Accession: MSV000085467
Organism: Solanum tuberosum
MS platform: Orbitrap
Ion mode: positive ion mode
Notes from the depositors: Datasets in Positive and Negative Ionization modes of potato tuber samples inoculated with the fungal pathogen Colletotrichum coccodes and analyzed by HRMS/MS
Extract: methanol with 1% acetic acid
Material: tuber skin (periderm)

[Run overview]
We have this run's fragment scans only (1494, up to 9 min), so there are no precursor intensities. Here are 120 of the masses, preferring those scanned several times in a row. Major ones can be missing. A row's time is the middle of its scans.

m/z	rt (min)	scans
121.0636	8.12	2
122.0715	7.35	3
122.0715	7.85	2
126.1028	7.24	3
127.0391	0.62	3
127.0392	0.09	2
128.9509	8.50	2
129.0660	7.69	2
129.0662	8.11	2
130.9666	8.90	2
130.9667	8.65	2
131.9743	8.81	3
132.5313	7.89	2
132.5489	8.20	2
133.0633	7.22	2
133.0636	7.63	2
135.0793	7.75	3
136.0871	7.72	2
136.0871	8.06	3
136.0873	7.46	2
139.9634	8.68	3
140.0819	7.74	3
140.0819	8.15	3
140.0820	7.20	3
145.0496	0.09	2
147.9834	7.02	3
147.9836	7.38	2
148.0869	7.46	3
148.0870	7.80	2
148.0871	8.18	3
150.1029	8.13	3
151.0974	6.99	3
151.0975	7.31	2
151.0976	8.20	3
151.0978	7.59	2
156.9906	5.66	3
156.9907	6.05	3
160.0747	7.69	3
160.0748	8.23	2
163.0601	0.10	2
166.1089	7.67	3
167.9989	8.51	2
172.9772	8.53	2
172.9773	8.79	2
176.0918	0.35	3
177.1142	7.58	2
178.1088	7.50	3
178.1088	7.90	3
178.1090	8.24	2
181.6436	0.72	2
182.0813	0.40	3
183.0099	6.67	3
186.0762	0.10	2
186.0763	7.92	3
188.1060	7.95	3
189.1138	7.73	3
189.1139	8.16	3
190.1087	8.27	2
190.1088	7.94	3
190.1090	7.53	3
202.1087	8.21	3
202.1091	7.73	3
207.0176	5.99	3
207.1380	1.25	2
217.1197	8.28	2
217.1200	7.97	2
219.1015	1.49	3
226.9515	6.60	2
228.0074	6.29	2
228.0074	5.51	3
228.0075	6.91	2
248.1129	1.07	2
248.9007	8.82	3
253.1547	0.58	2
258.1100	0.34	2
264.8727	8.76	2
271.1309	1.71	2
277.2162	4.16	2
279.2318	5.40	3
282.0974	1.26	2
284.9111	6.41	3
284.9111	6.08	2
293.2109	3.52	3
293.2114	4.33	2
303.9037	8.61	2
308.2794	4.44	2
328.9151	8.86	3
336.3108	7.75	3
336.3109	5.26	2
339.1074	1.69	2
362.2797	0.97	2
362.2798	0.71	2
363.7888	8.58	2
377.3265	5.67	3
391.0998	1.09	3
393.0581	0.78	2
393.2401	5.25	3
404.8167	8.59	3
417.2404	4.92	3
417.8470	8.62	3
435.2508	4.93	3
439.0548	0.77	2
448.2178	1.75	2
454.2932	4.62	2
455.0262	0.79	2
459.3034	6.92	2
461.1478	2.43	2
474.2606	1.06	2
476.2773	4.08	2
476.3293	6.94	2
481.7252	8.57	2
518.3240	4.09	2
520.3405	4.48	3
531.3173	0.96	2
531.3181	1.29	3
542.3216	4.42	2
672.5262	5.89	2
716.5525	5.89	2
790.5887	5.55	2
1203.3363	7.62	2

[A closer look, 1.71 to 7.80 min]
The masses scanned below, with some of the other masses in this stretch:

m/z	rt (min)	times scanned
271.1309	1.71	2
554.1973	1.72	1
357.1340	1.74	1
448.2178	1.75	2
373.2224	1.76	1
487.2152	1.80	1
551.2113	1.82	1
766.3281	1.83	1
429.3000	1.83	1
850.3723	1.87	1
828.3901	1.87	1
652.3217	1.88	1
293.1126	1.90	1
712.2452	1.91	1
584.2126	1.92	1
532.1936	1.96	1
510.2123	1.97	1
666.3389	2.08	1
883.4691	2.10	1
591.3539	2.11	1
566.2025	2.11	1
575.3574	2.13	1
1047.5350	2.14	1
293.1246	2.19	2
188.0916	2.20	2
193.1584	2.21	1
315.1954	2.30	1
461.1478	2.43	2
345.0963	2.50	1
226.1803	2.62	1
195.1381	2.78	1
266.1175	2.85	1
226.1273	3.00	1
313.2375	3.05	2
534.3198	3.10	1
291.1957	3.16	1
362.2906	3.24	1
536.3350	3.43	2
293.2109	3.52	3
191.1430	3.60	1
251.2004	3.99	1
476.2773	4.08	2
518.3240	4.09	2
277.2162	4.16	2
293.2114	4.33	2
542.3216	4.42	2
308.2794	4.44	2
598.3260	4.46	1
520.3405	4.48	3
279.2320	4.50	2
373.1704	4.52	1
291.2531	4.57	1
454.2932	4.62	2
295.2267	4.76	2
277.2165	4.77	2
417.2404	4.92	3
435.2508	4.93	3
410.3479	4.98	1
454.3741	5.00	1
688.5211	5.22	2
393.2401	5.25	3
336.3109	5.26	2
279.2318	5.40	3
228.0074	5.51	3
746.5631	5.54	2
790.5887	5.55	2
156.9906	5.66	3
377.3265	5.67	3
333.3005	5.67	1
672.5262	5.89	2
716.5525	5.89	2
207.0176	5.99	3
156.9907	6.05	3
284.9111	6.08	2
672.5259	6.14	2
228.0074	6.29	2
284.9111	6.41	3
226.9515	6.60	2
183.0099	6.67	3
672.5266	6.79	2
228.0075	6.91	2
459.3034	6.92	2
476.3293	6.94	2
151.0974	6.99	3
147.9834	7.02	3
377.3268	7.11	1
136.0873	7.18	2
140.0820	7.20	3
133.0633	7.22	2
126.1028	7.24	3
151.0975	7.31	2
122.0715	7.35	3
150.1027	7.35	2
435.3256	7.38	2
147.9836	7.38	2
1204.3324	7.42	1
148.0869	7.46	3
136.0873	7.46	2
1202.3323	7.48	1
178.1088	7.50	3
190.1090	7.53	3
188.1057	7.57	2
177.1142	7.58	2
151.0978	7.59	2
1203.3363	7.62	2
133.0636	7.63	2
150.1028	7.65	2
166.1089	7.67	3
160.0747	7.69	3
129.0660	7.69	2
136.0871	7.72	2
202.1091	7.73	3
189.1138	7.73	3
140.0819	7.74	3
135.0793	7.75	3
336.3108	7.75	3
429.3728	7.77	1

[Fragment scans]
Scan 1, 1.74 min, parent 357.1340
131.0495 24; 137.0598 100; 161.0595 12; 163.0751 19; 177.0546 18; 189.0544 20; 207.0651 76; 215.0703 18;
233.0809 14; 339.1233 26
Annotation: Composition C20H21O6+; not identified further. Confidence 1.00.
Assigned peaks: 131.0495 C9H7O+ | 137.0598 C8H9O2+ | 161.0595 C10H9O2+ | 163.0751 C10H11O2+ | 177.0546 C10H9O3+ | 189.0544 C11H9O3+ | 207.0651 C11H11O4+ | 215.0703 C13H11O3+ | 233.0809 C13H13O4+ | 339.1233 C20H19O5+

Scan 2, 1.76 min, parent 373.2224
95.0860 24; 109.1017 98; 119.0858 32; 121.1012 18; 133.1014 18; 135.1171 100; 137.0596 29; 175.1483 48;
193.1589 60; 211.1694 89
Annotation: C19H33O7+; most likely C19H32O7 as [M+H]+. No structure assigned. Confidence 0.96. Class: Fatty Acyls.
Assigned peaks: 95.0860 C7H11+ | 109.1017 C8H13+ | 119.0858 C9H11+ | 121.1012 C9H13+ | 133.1014 C10H13+ | 135.1171 C10H15+ | 137.0596 C8H9O2+ | 175.1483 C13H19+ | 193.1589 C13H21O+ | 211.1694 C13H23O2+
Ranked candidates for C19H32O7 [M+H]+: CC1=CC(=O)CC(C)(C)C1CCC(C)OC1OC(CO)C(O)C(O)C1O: 0.12 | none of these: 0.88

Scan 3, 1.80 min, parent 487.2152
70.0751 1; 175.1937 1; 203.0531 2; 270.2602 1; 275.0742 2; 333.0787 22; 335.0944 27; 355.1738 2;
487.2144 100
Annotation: [M+Na]+ of C21H36O11; a weak lead is C=CC(C)(CCC=C(C)CO)OC1OC(COC2OCC(O)C(O)C2O)C(O)C(O)C1O or something close to it. Confidence 0.52. Class: Fatty Acyls.
Assigned peaks: 203.0531 C6H12NaO6+ | 275.0742 C9H16NaO8+ | 333.0787 C11H18NaO10+ | 335.0944 C11H20NaO10+ | 355.1738 C16H28NaO7+ | 487.2144 C21H36NaO11+ (precursor)
Ranked candidates for C21H36O11 [M+Na]+: C=CC(C)(CCC=C(C)CO)OC1OC(COC2OCC(O)C(O)C2O)C(O)C(O)C1O: 0.17 | none of these: 0.83

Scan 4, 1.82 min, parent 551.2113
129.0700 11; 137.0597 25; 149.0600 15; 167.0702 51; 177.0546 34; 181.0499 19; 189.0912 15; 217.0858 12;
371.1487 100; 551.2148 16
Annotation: C27H35O12+; most likely C27H34O12 as [M+H]+. No structure assigned. Confidence 0.82.
Assigned peaks: 129.0700 C10H9+ | 137.0597 C8H9O2+ | 149.0600 C9H9O2+ | 167.0702 C9H11O3+ | 177.0546 C10H9O3+ | 181.0499 C9H9O4+ | 189.0912 C12H13O2+ | 217.0858 C13H13O3+ | 371.1487 C21H23O6+ | 551.2148 C27H35O12+ (precursor)
Ranked candidates for C27H34O12 [M+H]+: COc1cc(CC2COC(=O)C2Cc2cc(OC)c(O)c(OC)c2)ccc1OC1OC(CO)C(O)C(O)C1O (in silico): 0.06 | COc1cc(CC2COC(=O)C2Cc2cc(OC)c(OC3OC(CO)C(O)C(O)C3O)c(OC)c2)ccc1O (in silico): 0.04 | none of these: 0.90

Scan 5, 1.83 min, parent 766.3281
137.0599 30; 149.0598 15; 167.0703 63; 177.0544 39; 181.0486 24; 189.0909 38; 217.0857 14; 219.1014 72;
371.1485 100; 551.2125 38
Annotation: C37H52NO16+; most likely C37H48O16 as [M+NH4]+. No structure assigned. Confidence 0.98.
Assigned peaks: 137.0599 C8H9O2+ | 149.0598 C9H9O2+ | 167.0703 C9H11O3+ | 177.0544 C10H9O3+ | 189.0909 C12H13O2+ | 217.0857 C13H13O3+ | 219.1014 C13H15O3+ | 371.1485 C21H23O6+ | 551.2125 C27H35O12+

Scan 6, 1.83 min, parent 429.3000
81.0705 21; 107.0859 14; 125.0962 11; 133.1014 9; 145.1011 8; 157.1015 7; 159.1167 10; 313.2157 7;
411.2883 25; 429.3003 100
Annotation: Composition C27H41O4+; not identified further. Confidence 1.00.
Assigned peaks: 81.0705 C6H9+ | 107.0859 C8H11+ | 125.0962 C8H13O+ | 133.1014 C10H13+ | 145.1011 C11H13+ | 157.1015 C12H13+ | 159.1167 C12H15+ | 313.2157 C21H29O2+ | 429.3003 C27H41O4+ (precursor)

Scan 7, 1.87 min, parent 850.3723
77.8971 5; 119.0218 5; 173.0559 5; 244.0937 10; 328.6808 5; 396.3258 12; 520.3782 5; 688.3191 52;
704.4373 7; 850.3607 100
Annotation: Neutral losses: C6H10O5 to 688.3191. Small ions: 173.0559 C6H9N2O4+.

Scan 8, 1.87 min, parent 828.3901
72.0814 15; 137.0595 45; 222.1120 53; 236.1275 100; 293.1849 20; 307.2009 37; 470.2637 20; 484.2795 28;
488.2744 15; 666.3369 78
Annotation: Neutral losses: C6H10O5 to 666.3369. Small ions: 72.0814 C4H10N+.

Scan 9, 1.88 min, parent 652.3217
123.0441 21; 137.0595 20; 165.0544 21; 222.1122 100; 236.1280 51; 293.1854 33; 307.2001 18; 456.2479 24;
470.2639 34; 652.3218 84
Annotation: C35H46N3O9+; most likely C35H45N3O9 as [M+H]+. No structure assigned. Confidence 0.93. Class: Phenols.
Assigned peaks: 123.0441 C7H7O2+ | 137.0595 C8H9O2+ | 165.0544 C9H9O3+ | 222.1122 C12H16NO3+ | 236.1280 C13H18NO3+ | 293.1854 C16H25N2O3+ | 456.2479 C22H36N2O8+• | 470.2639 C23H38N2O8+• | 652.3218 C35H46N3O9+ (precursor)
Ranked candidates for C35H45N3O9 [M+H]+: COc1cc(CCC(=O)NCCCCN(CCCNC(=O)CCc2ccc(O)c(O)c2)C(=O)CCc2ccc(O)c(O)c2)ccc1O (in silico): 0.05 | O=C(CCc1ccc(O)c(O)c1)NCCCCN(CCCNC(=O)CCc1ccc(O)c(O)c1)C(=O)CCCc1ccc(O)c(O)c1 (in silico): 0.04 | COc1cc(CCC(=O)N(CCCCNC(=O)CCc2ccc(O)c(O)c2)CCCNC(=O)CCc2ccc(O)c(O)c2)ccc1O (in silico): 0.03 | COc1cc(CCC(=O)NCCCN(CCCCNC(=O)CCc2ccc(O)c(O)c2)C(=O)CCc2ccc(O)c(O)c2)ccc1O (in silico): 0.03 | none of these: 0.85

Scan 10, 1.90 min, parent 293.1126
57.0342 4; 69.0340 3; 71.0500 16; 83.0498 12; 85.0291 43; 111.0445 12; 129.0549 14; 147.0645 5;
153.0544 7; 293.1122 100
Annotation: Small ions: 129.0549 C6H9O3+, 111.0445 C6H7O2+, 85.0291 C4H5O2+, 83.0498 C5H7O+, 69.0340 C4H5O+, 57.0342 C3H5O+.

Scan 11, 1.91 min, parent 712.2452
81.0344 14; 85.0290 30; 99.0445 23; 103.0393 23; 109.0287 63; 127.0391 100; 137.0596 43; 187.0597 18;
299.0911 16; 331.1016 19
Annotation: C32H42NO17+; most likely C32H38O17 as [M+NH4]+. No structure assigned. Confidence 0.98.
Assigned peaks: 81.0344 C5H5O+ | 85.0290 C4H5O2+ | 99.0445 C5H7O2+ | 103.0393 C4H7O3+ | 109.0287 C6H5O2+ | 127.0391 C6H7O3+ | 137.0596 C8H9O2+ | 187.0597 C8H11O5+ | 299.0911 C17H15O5+

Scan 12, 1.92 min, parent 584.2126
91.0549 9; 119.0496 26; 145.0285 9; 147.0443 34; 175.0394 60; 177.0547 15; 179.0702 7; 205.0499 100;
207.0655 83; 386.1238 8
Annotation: C30H34NO11+; most likely C30H30O11 as [M+NH4]+. No structure assigned. Confidence 0.73.
Assigned peaks: 91.0549 C7H7+ | 119.0496 C8H7O+ | 145.0285 C9H5O2+ | 147.0443 C9H7O2+ | 175.0394 C10H7O3+ | 177.0547 C10H9O3+ | 179.0702 C10H11O3+ | 205.0499 C11H9O4+ | 207.0655 C11H11O4+ | 386.1238 C20H20NO7+
Ranked candidates for C30H30O11 [M+NH4]+: COc1cc(C(Oc2ccc(C=CC(=O)O)cc2)C(CO)Oc2c(OC)cc(C=CC(=O)O)cc2OC)ccc1O (in silico): 0.17 | none of these: 0.83

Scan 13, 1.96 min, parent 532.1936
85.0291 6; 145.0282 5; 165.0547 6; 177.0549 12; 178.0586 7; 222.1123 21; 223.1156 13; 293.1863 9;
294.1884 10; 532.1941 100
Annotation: Likely Erythro-canabisine H, COc1cc(C(O)C(CO)Oc2ccc(C=CC(=O)NCCc3ccc(O)cc3)cc2OC)ccc1O (C28H31NO8, [M+Na]+). This ion alone may not settle the call. Confidence 0.71.
Assigned peaks: 85.0291 C4H5O2+ | 145.0282 C9H5O2+ | 165.0547 C9H9O3+ | 177.0549 C10H9O3+ feruloyl acylium | 222.1123 C12H16NO3+ | 532.1941 C28H31NNaO8+ (precursor)

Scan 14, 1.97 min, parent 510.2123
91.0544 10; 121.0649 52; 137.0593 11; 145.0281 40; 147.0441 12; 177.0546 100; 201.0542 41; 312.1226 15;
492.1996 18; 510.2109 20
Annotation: Elutes with scan 13, and together they fit one molecule, C28H31NO8, as [M+Na]+ there and [M+H]+ here. Likely Erythro-canabisine H, COc1cc(C(O)C(CO)Oc2ccc(C=CC(=O)NCCc3ccc(O)cc3)cc2OC)ccc1O (C28H31NO8, [M+H]+). Confidence 0.74. Class: Lignan glycosides.
Assigned peaks: 91.0544 C7H7+ benzyl/tropylium | 121.0649 C8H9O+ from *CCc1ccc(O)cc1 | 137.0593 C8H9O2+ | 145.0281 C9H5O2+ | 147.0441 C9H7O2+ coumaroyl acylium | 177.0546 C10H9O3+ feruloyl acylium | 201.0542 C12H9O3+ | 312.1226 C18H18NO4+ from *Oc1ccc(C=CC(=O)NCCc2ccc(O)cc2)cc1OC | 510.2109 C28H32NO8+ (precursor)
Ranked candidates for C28H31NO8 [M+H]+: Erythro-canabisine H, COc1cc(C(O)C(CO)Oc2ccc(C=CC(=O)NCCc3ccc(O)cc3)cc2OC)ccc1O: 0.74 | none of these: 0.26

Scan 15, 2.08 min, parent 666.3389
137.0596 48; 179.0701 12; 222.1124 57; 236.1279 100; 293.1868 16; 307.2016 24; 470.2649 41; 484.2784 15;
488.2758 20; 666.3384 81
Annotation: C36H48N3O9+; most likely C36H47N3O9 as [M+H]+. No structure assigned. Confidence 0.83. Class: Phenols.
Assigned peaks: 137.0596 C8H9O2+ | 179.0701 C10H11O3+ | 222.1124 C12H16NO3+ | 236.1279 C13H18NO3+ | 293.1868 C16H25N2O3+ | 307.2016 C17H27N2O3+ | 470.2649 C26H36N3O5+ | 484.2784 C24H40N2O8+• | 488.2758 C26H38N3O6+ | 666.3384 C36H48N3O9+ (precursor)
Ranked candidates for C36H47N3O9 [M+H]+: COc1cc(CCC(=O)NCCCCN(CCCNC(=O)CCc2ccc(O)c(OC)c2)C(=O)CCc2ccc(O)c(O)c2)ccc1O (in silico): 0.08 | COc1cc(CCC(=O)NCCCN(CCCCNC(=O)CCc2ccc(O)c(O)c2)C(=O)CCc2ccc(O)c(OC)c2)ccc1O (in silico): 0.03 | none of these: 0.89

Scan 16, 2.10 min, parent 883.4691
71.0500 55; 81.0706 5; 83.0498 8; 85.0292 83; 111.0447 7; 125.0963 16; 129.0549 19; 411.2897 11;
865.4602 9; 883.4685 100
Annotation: Ion formula probably C45H71O17+. This ion alone may not settle the call. Confidence 0.65.
Assigned peaks: 71.0500 C4H7O+ | 81.0706 C6H9+ | 83.0498 C5H7O+ | 85.0292 C4H5O2+ | 111.0447 C6H7O2+ | 125.0963 C8H13O+ | 129.0549 C6H9O3+ | 411.2897 C27H39O3+ | 865.4602 C45H69O16+ | 883.4685 C45H71O17+ (precursor)

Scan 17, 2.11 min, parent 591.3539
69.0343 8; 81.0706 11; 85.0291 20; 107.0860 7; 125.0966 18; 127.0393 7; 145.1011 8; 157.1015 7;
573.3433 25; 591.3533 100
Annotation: C33H51O9+; most likely C33H50O9 as [M+H]+. No structure assigned. Confidence 0.88. Class: Steroids and steroid derivatives.
Assigned peaks: 69.0343 C4H5O+ | 81.0706 C6H9+ | 85.0291 C4H5O2+ | 107.0860 C8H11+ | 125.0966 C8H13O+ | 127.0393 C6H7O3+ | 145.1011 C11H13+ | 157.1015 C12H13+ | 573.3433 C33H49O8+ | 591.3533 C33H51O9+ (precursor)

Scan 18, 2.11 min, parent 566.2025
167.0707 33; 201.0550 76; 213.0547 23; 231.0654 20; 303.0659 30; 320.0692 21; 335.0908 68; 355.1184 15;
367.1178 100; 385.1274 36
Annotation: Ion formula probably C30H32NO10+. Confidence 0.77.
Assigned peaks: 167.0707 C9H11O3+ | 201.0550 C12H9O3+ | 213.0547 C13H9O3+ | 231.0654 C13H11O4+ | 303.0659 C19H11O4+ | 320.0692 C19H12O5+• | 335.0908 C20H15O5+ | 355.1184 C20H19O6+ | 367.1178 C21H19O6+ | 385.1274 C21H21O7+

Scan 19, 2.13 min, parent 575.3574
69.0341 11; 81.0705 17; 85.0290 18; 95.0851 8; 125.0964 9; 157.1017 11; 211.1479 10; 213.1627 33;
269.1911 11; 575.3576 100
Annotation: Ion formula probably C33H51O8+. This scan alone may not settle the call. Confidence 0.74.
Assigned peaks: 69.0341 C4H5O+ | 81.0705 C6H9+ | 85.0290 C4H5O2+ | 95.0851 C7H11+ | 125.0964 C8H13O+ | 157.1017 C12H13+ | 211.1479 C16H19+ | 269.1911 C19H25O+ | 575.3576 C33H51O8+ (precursor)

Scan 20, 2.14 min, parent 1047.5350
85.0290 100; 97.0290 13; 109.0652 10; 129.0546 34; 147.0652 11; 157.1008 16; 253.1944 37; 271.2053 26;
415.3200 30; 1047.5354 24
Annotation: C51H83O22+; most likely C51H84O23 as [M+H-H2O]+. No structure assigned. Confidence 0.93. Class: Steroids and steroid derivatives.
Assigned peaks: 85.0290 C4H5O2+ | 97.0290 C5H5O2+ | 109.0652 C7H9O+ | 129.0546 C6H9O3+ | 147.0652 C6H11O4+ | 157.1008 C12H13+ | 271.2053 C19H27O+ | 415.3200 C27H43O3+ | 1047.5354 C51H83O22+ (precursor)
Ranked candidates for C51H84O23 [M+H-H2O]+: CC(CCC1(O)OC2CC3C4CC=C5CC(OC6OC(COC7OC(CO)C(O)C(O)C7O)C(O)C(O)C6OC6OC(C)C(O)C(O)C6O)CCC5(C)C4CCC3(C)C2C1C)COC1OC(CO)C(O)C(O)C1O: 0.07 | Protodeltonin, CC(CCC1(O)OC2CC3C4CC=C5CC(OC6OC(CO)C(OC7OC(CO)C(O)C(O)C7O)C(O)C6OC6OC(C)C(O)C(O)C6O)CCC5(C)C4CCC3(C)C2C1C)COC1OC(CO)C(O)C(O)C1O: 0.04 | none of these: 0.89

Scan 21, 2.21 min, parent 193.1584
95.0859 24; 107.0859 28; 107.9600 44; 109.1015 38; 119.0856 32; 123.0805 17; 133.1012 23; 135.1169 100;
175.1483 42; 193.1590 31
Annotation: C13H21O+; most likely C13H20O as [M+H]+. No structure assigned. Confidence 0.85.
Assigned peaks: 95.0859 C7H11+ | 107.0859 C8H11+ | 109.1015 C8H13+ | 119.0856 C9H11+ | 123.0805 C8H11O+ | 133.1012 C10H13+ | 135.1169 C10H15+ | 175.1483 C13H19+ | 193.1590 C13H21O+ (precursor)
Ranked candidates for C13H20O [M+H]+: Ionone, CC(=O)C=CC1C(C)=CCCC1(C)C: 0.41 | pseudoionone, CC(=O)C=CC=C(C)CCC=C(C)C: 0.13 | 4-(1,2,3-trimethylcyclohex-2-en-1-yl)but-3-en-2-one, CC(=O)C=CC1(C)CCCC(C)=C1C: 0.03 | none of these: 0.43

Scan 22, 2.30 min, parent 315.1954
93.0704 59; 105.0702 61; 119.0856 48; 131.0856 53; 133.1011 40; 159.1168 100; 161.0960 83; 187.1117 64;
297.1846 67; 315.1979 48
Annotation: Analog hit: 7-hydroxy-10-(hydroxymethyl)-4,8,11,15-tetramethylbicyclo[11.2.0]pentadeca-4,8,14-trien-6-one | CC1=CC(=O)C(O)C(C)=CC(CO)C(C)CC2C=C(C)C2CC1 | [M+H-H2O]+ | delta +13.9793 | +O -H2. That gives C20H27O3+. The scaffold is a hypothesis.
Assigned peaks: 93.0704 C7H9+ | 105.0702 C8H9+ | 119.0856 C9H11+ | 131.0856 C10H11+ | 133.1011 C10H13+ | 159.1168 C12H15+ | 161.0960 C11H13O+ | 187.1117 C13H15O+ | 297.1846 C20H25O2+ | 315.1979 C20H27O3+ (precursor)

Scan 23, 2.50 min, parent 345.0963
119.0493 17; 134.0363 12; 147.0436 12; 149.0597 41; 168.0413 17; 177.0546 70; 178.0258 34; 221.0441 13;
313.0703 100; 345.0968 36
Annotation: Composition C18H17O7+; not identified further. Confidence 0.99.
Assigned peaks: 119.0493 C8H7O+ | 134.0363 C8H6O2+• | 147.0436 C9H7O2+ | 149.0597 C9H9O2+ | 168.0413 C8H8O4+• | 177.0546 C10H9O3+ | 178.0258 C9H6O4+• | 221.0441 C11H9O5+ | 313.0703 C17H13O6+ | 345.0968 C18H17O7+ (precursor)

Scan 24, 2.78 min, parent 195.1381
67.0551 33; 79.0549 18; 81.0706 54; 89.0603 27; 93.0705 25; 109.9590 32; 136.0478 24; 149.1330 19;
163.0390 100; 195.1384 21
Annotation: Composition C12H19O2+; not identified further. Confidence 1.00.
Assigned peaks: 67.0551 C5H7+ | 79.0549 C6H7+ | 81.0706 C6H9+ | 93.0705 C7H9+ | 149.1330 C11H17+ | 195.1384 C12H19O2+ (precursor)

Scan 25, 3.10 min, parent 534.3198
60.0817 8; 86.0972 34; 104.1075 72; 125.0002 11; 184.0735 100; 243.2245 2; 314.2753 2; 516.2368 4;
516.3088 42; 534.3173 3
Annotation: Probably PC 18:2, C26H48NO8P, as [M+H]+. Confidence 0.87.
Assigned peaks: 60.0817 C3H10N+ | 86.0972 C5H12N+ | 104.1075 C5H14NO+ | 125.0002 C2H6O4P+ | 184.0735 C5H15NO4P+ | 516.3088 C26H47NO7P+ | 534.3173 C26H49NO8P+ (precursor)

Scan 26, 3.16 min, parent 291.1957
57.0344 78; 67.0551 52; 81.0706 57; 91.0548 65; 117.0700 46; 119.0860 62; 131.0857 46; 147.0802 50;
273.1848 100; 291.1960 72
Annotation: Composition C18H27O3+; not identified further. Confidence 1.00.
Assigned peaks: 57.0344 C3H5O+ | 67.0551 C5H7+ | 81.0706 C6H9+ | 91.0548 C7H7+ | 117.0700 C9H9+ | 119.0860 C9H11+ | 131.0857 C10H11+ | 147.0802 C10H11O+ | 273.1848 C18H25O2+ | 291.1960 C18H27O3+ (precursor)

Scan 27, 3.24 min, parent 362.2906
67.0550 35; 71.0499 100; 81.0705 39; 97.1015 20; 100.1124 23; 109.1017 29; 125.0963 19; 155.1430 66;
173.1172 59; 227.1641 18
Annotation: Composition C19H40NO5+; not identified further. Confidence 0.99. Class: Fatty Acyls.
Assigned peaks: 67.0550 C5H7+ | 71.0499 C4H7O+ | 81.0705 C6H9+ | 97.1015 C7H13+ | 109.1017 C8H13+ | 125.0963 C8H13O+ | 155.1430 C10H19O+ | 173.1172 C9H17O3+

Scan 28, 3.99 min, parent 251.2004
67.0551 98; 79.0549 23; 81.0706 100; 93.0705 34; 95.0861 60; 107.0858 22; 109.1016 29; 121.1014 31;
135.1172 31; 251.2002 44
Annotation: Composition C16H27O2+; not identified further. Confidence 1.00. Class: Fatty Acyls.
Assigned peaks: 67.0551 C5H7+ | 79.0549 C6H7+ | 81.0706 C6H9+ | 93.0705 C7H9+ | 95.0861 C7H11+ | 107.0858 C8H11+ | 109.1016 C8H13+ | 121.1014 C9H13+ | 135.1172 C10H15+ | 251.2002 C16H27O2+ (precursor)

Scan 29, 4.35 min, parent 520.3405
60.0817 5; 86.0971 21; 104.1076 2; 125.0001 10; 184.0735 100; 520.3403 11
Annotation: Lipid: LPC 18:2 (C26H50NO7P, [M+H]+).
Assigned peaks: 60.0817 C3H10N+ | 86.0971 C5H12N+ | 125.0001 C2H6O4P+ | 184.0735 C5H15NO4P+ | 520.3403 C26H51NO7P+ (precursor)

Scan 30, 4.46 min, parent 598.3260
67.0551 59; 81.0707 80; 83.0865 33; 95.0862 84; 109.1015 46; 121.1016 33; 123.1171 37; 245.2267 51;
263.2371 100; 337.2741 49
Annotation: Tentatively the lipid SQMG 18:2 (C27H48O11S, [M+NH4]+). Confidence 0.57.
Assigned peaks: 67.0551 C5H7+ | 81.0707 C6H9+ | 83.0865 C6H11+ | 95.0862 C7H11+ | 109.1015 C8H13+ | 121.1016 C9H13+ | 123.1171 C9H15+ | 245.2267 C18H29+ | 263.2371 C18H31O+ | 337.2741 C21H37O3+

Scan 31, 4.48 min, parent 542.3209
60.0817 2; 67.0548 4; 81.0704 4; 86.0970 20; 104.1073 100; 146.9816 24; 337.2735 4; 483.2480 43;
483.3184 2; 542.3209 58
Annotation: Appears at about the same time as scan 29, and together they fit one molecule, C26H50NO7P, as [M+H]+ there and [M+Na]+ here. That would make the ion C26H50NNaO7P+.
Assigned peaks: 86.0970 C5H12N+ | 104.1073 C5H14NO+ | 146.9816 C2H5NaO4P+ | 483.2480 C23H41NaO7P+ | 542.3209 C26H50NNaO7P+ (precursor)

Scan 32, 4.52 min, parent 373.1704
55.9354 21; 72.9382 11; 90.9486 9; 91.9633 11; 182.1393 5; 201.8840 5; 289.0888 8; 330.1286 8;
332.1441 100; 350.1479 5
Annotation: Tentative formulas, best first: C27H21N2+ 0.22.

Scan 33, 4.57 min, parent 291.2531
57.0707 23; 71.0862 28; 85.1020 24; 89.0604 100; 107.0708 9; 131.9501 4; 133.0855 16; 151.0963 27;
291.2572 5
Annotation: [M+H]+ of C16H34O4; a weak lead is 2-[2-(2-decoxyethoxy)ethoxy]ethanol, CCCCCCCCCCOCCOCCOCCO or something close to it. Confidence 0.54. Class: Organooxygen compounds.
Assigned peaks: 57.0707 C4H9+ | 71.0862 C5H11+ | 85.1020 C6H13+ | 107.0708 C4H11O3+ | 151.0963 C6H15O4+

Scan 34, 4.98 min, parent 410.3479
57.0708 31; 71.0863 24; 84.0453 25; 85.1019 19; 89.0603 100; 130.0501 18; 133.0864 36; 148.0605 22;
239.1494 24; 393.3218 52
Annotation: Composition C21H48NO6+; not identified further. Confidence 0.99. Class: Organooxygen compounds.
Assigned peaks: 57.0708 C4H9+ | 71.0863 C5H11+ | 85.1019 C6H13+ | 239.1494 C10H23O6+ | 393.3218 C21H45O6+

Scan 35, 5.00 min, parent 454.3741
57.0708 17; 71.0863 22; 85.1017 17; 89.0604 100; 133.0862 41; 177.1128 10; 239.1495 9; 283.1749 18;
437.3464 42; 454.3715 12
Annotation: C23H52NO7+; most likely C23H48O7 as [M+NH4]+. No structure assigned. Confidence 0.95. Class: Organooxygen compounds.
Assigned peaks: 57.0708 C4H9+ | 71.0863 C5H11+ | 85.1017 C6H13+ | 89.0604 C4H9O2+ | 133.0862 C6H13O3+ | 177.1128 C8H17O4+ | 239.1495 C10H23O6+ | 283.1749 C12H27O7+ | 437.3464 C23H49O7+ | 454.3715 C23H52NO7+ (precursor)
Ranked candidates for C23H48O7 [M+NH4]+: CCCCCCCCCCOCC(C)OCCOCCOCCOCCOCCO (in silico): 0.17 | none of these: 0.83

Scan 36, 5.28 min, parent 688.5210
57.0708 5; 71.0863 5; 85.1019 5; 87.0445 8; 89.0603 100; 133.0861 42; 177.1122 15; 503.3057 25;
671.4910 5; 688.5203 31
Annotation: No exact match. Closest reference: Polidocanol, CCCCCCCCCCCCOCCOCCOCCOCCOCCOCCOCCOCCOCCO ([M+NH4]+ 600.4681), shifted by +88.0524 (+C4H8O2). Formula C34H70O12, [M+NH4]+. The formula is firmer than the structure.
Assigned peaks: 57.0708 C4H9+ | 71.0863 C5H11+ | 85.1019 C6H13+ | 87.0445 C4H7O2+ | 89.0603 C4H9O2+ | 133.0861 C6H13O3+ | 177.1122 C8H17O4+ | 503.3057 C22H47O12+ | 688.5203 C34H74NO12+ (precursor)

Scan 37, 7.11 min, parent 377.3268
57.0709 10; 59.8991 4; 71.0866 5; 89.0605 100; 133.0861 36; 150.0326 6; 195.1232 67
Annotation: [M+H]+ of C21H44O5; a weak lead is 2-[2-[2-(2-tridecoxyethoxy)ethoxy]ethoxy]ethanol, CCCCCCCCCCCCCOCCOCCOCCOCCO or something close to it. Confidence 0.56. Class: Organooxygen compounds.
Assigned peaks: 57.0709 C4H9+ | 71.0866 C5H11+ | 195.1232 C8H19O5+

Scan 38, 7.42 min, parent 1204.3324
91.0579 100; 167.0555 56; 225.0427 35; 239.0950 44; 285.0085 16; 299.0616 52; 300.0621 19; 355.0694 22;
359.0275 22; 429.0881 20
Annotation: Reads as siloxane background ion. Confidence 0.95.

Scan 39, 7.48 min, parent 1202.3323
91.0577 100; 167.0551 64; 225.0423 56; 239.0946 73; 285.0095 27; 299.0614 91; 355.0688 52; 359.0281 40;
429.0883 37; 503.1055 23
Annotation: Reads as siloxane background ion. Confidence 0.95.

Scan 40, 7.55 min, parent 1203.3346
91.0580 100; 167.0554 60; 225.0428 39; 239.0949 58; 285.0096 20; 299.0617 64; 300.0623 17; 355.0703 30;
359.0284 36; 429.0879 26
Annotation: Reads as siloxane background ion. Confidence 0.95.

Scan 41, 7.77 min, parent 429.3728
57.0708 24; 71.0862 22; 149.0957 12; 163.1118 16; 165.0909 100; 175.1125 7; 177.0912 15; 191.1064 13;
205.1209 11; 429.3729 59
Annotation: Composition C29H49O2+; not identified further. Confidence 0.99. Class: Prenol lipids.
Assigned peaks: 57.0708 C4H9+ | 71.0862 C5H11+ | 149.0957 C10H13O+ | 163.1118 C11H15O+ | 165.0909 C10H13O2+ | 175.1125 C12H15O+ | 177.0912 C11H13O2+ | 191.1064 C12H15O2+ | 429.3729 C29H49O2+ (precursor)
Ranked candidates: Cc1c(C)c2c(c(C)c1O)C=CC(C)(CCCC(C)CCCC(C)CCCC(C)C)O2 as [M+H]+: 0.12 | Tocopherylquinone, CC1=C(C)C(=O)C(CCC(C)(O)CCCC(C)CCCC(C)CCCC(C)C)=C(C)C1=O as [M+H-H2O]+: 0.09 | Cc1c(C)c2c(c(C)c1O)CCC(C)(CCCC(C)CCCC(C)CCCC(C)(C)O)O2 as [M+H-H2O]+: 0.04 | 13-hydroxy-alpha-tocopherol, Cc1c(C)c2c(c(C)c1O)CCC(C)(CCCC(C)CCCC(C)CCCC(C)CO)O2 as [M+H-H2O]+: 0.03 | none of these: 0.72

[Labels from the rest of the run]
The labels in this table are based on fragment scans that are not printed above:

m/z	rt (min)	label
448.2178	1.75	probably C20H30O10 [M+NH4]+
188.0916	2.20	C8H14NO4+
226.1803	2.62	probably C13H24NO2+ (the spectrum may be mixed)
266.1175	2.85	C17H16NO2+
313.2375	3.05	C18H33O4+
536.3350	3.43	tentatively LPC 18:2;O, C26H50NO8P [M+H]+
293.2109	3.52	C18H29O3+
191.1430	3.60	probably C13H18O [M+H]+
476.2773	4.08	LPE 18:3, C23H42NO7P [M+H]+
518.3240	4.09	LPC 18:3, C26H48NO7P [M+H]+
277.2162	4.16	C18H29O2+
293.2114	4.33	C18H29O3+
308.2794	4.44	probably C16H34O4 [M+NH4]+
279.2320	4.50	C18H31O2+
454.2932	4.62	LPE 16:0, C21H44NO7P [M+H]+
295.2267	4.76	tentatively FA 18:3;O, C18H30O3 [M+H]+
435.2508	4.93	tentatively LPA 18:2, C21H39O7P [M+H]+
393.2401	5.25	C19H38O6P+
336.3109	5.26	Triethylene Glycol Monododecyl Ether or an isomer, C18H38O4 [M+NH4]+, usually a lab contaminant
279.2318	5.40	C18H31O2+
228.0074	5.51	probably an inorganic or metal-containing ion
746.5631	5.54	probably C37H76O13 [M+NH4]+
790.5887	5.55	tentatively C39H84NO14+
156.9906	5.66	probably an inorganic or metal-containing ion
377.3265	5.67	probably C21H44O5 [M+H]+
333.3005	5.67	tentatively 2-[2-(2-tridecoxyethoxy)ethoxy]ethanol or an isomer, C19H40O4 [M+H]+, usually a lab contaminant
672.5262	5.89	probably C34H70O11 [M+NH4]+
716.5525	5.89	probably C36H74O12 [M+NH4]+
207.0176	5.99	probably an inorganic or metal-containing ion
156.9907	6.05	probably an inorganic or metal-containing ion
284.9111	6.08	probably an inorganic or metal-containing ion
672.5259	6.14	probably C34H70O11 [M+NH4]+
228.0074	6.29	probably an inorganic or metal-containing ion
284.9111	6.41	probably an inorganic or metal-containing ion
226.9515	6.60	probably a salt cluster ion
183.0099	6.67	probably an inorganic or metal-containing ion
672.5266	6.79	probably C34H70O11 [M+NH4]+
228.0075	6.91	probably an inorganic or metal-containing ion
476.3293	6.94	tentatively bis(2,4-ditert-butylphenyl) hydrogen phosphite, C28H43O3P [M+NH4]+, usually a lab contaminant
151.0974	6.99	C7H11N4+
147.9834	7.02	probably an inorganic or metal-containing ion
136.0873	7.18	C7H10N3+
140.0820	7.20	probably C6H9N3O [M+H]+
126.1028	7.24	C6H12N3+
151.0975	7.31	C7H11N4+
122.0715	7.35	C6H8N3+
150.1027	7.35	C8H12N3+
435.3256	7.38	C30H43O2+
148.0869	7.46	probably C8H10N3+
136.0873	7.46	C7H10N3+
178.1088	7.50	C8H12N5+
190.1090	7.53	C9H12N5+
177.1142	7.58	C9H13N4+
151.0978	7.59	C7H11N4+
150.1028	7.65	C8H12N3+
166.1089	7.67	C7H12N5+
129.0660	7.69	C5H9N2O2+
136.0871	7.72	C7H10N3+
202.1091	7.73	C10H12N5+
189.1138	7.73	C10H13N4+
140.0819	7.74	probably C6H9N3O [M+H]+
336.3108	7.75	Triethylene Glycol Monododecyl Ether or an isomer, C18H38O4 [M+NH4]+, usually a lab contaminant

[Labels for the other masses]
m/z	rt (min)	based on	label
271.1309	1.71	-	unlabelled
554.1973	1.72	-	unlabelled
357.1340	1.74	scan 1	C20H21O6+
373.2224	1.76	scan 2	probably C19H32O7 [M+H]+
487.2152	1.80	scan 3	tentatively C=CC(C)(CCC=C(C)CO)OC1OC(COC2OCC(O)C(O)C2O)C(O)C(O)C1O or an isomer, C21H36O11 [M+Na]+
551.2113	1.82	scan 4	probably C27H34O12 [M+H]+
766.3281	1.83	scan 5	probably C37H48O16 [M+NH4]+
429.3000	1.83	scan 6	C27H41O4+
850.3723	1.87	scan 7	unlabelled
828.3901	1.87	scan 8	unlabelled
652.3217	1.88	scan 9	probably C35H45N3O9 [M+H]+
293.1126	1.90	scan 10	unlabelled
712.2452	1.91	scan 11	probably C32H38O17 [M+NH4]+
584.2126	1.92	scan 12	probably C30H30O11 [M+NH4]+
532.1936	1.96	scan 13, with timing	probably [M+Na]+ of the molecule that gives 510.2123 (likely Erythro-canabisine H)
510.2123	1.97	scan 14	likely Erythro-canabisine H, C28H31NO8 [M+H]+
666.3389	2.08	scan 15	probably C36H47N3O9 [M+H]+
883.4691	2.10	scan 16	tentatively C45H71O17+
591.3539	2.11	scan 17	probably C33H50O9 [M+H]+
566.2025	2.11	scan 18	tentatively C30H32NO10+
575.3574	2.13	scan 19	tentatively C33H51O8+
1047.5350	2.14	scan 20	probably C51H84O23 [M+H-H2O]+
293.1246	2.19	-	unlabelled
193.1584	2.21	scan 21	probably C13H20O [M+H]+
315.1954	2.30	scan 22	C20H27O3+
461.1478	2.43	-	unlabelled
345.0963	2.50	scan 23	C18H17O7+
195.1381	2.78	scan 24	C12H19O2+
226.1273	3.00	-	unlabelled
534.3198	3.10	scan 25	likely PC 18:2, C26H48NO8P [M+H]+
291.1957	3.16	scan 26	C18H27O3+
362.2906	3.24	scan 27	C19H40NO5+
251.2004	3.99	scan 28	C16H27O2+
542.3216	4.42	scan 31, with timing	probably [M+Na]+ of the molecule that gives 520.3405 (LPC 18:2)
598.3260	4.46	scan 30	tentatively SQMG 18:2, C27H48O11S [M+NH4]+
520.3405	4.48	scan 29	LPC 18:2, C26H50NO7P [M+H]+
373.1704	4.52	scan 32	unlabelled
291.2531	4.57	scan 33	tentatively 2-[2-(2-decoxyethoxy)ethoxy]ethanol or an isomer, C16H34O4 [M+H]+, usually a lab contaminant
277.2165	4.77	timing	probably [M+H-H2O]+ of the molecule that gives 295.2267 (tentatively FA 18:3;O)
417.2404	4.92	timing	probably [M+H-H2O]+ of the molecule that gives 435.2508 (tentatively LPA 18:2)
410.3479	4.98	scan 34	C21H48NO6+
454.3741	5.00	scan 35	probably C23H48O7 [M+NH4]+
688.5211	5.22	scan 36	probably C34H70O12 [M+NH4]+
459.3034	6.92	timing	probably [M+H]+ of the molecule that gives 476.3293 (C28H43O3P), usually a lab contaminant
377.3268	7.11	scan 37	tentatively 2-[2-[2-(2-tridecoxyethoxy)ethoxy]ethoxy]ethanol or an isomer, C21H44O5 [M+H]+, usually a lab contaminant
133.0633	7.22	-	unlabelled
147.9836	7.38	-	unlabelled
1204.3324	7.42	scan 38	probably a siloxane background ion
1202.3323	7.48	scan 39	probably a siloxane background ion
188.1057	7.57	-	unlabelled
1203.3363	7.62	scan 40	probably a siloxane background ion
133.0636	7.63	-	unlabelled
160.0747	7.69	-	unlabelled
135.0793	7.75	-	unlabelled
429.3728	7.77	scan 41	C29H49O2+

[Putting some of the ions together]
- At 1.97 min, 2 masses probably come from one molecule, likely Erythro-canabisine H (C28H31NO8): 510.2123 [M+H]+ and 532.1936 [M+Na]+.
- At 4.48 min, 2 masses probably come from one molecule, LPC 18:2 (C26H50NO7P): 520.3405 [M+H]+ and 542.3216 [M+Na]+.
- At 4.76 min, 2 masses probably come from one molecule, tentatively FA 18:3;O (C18H30O3): 295.2267 [M+H]+ and 277.2165 [M+H-H2O]+.
- At 4.93 min, 2 masses probably come from one molecule, tentatively LPA 18:2 (C21H39O7P): 435.2508 [M+H]+ and 417.2404 [M+H-H2O]+.
- At 6.94 min, 2 masses probably come from one molecule, tentatively bis(2,4-ditert-butylphenyl) hydrogen phosphite (C28H43O3P), usually a lab contaminant: 476.3293 [M+NH4]+ and 459.3034 [M+H]+.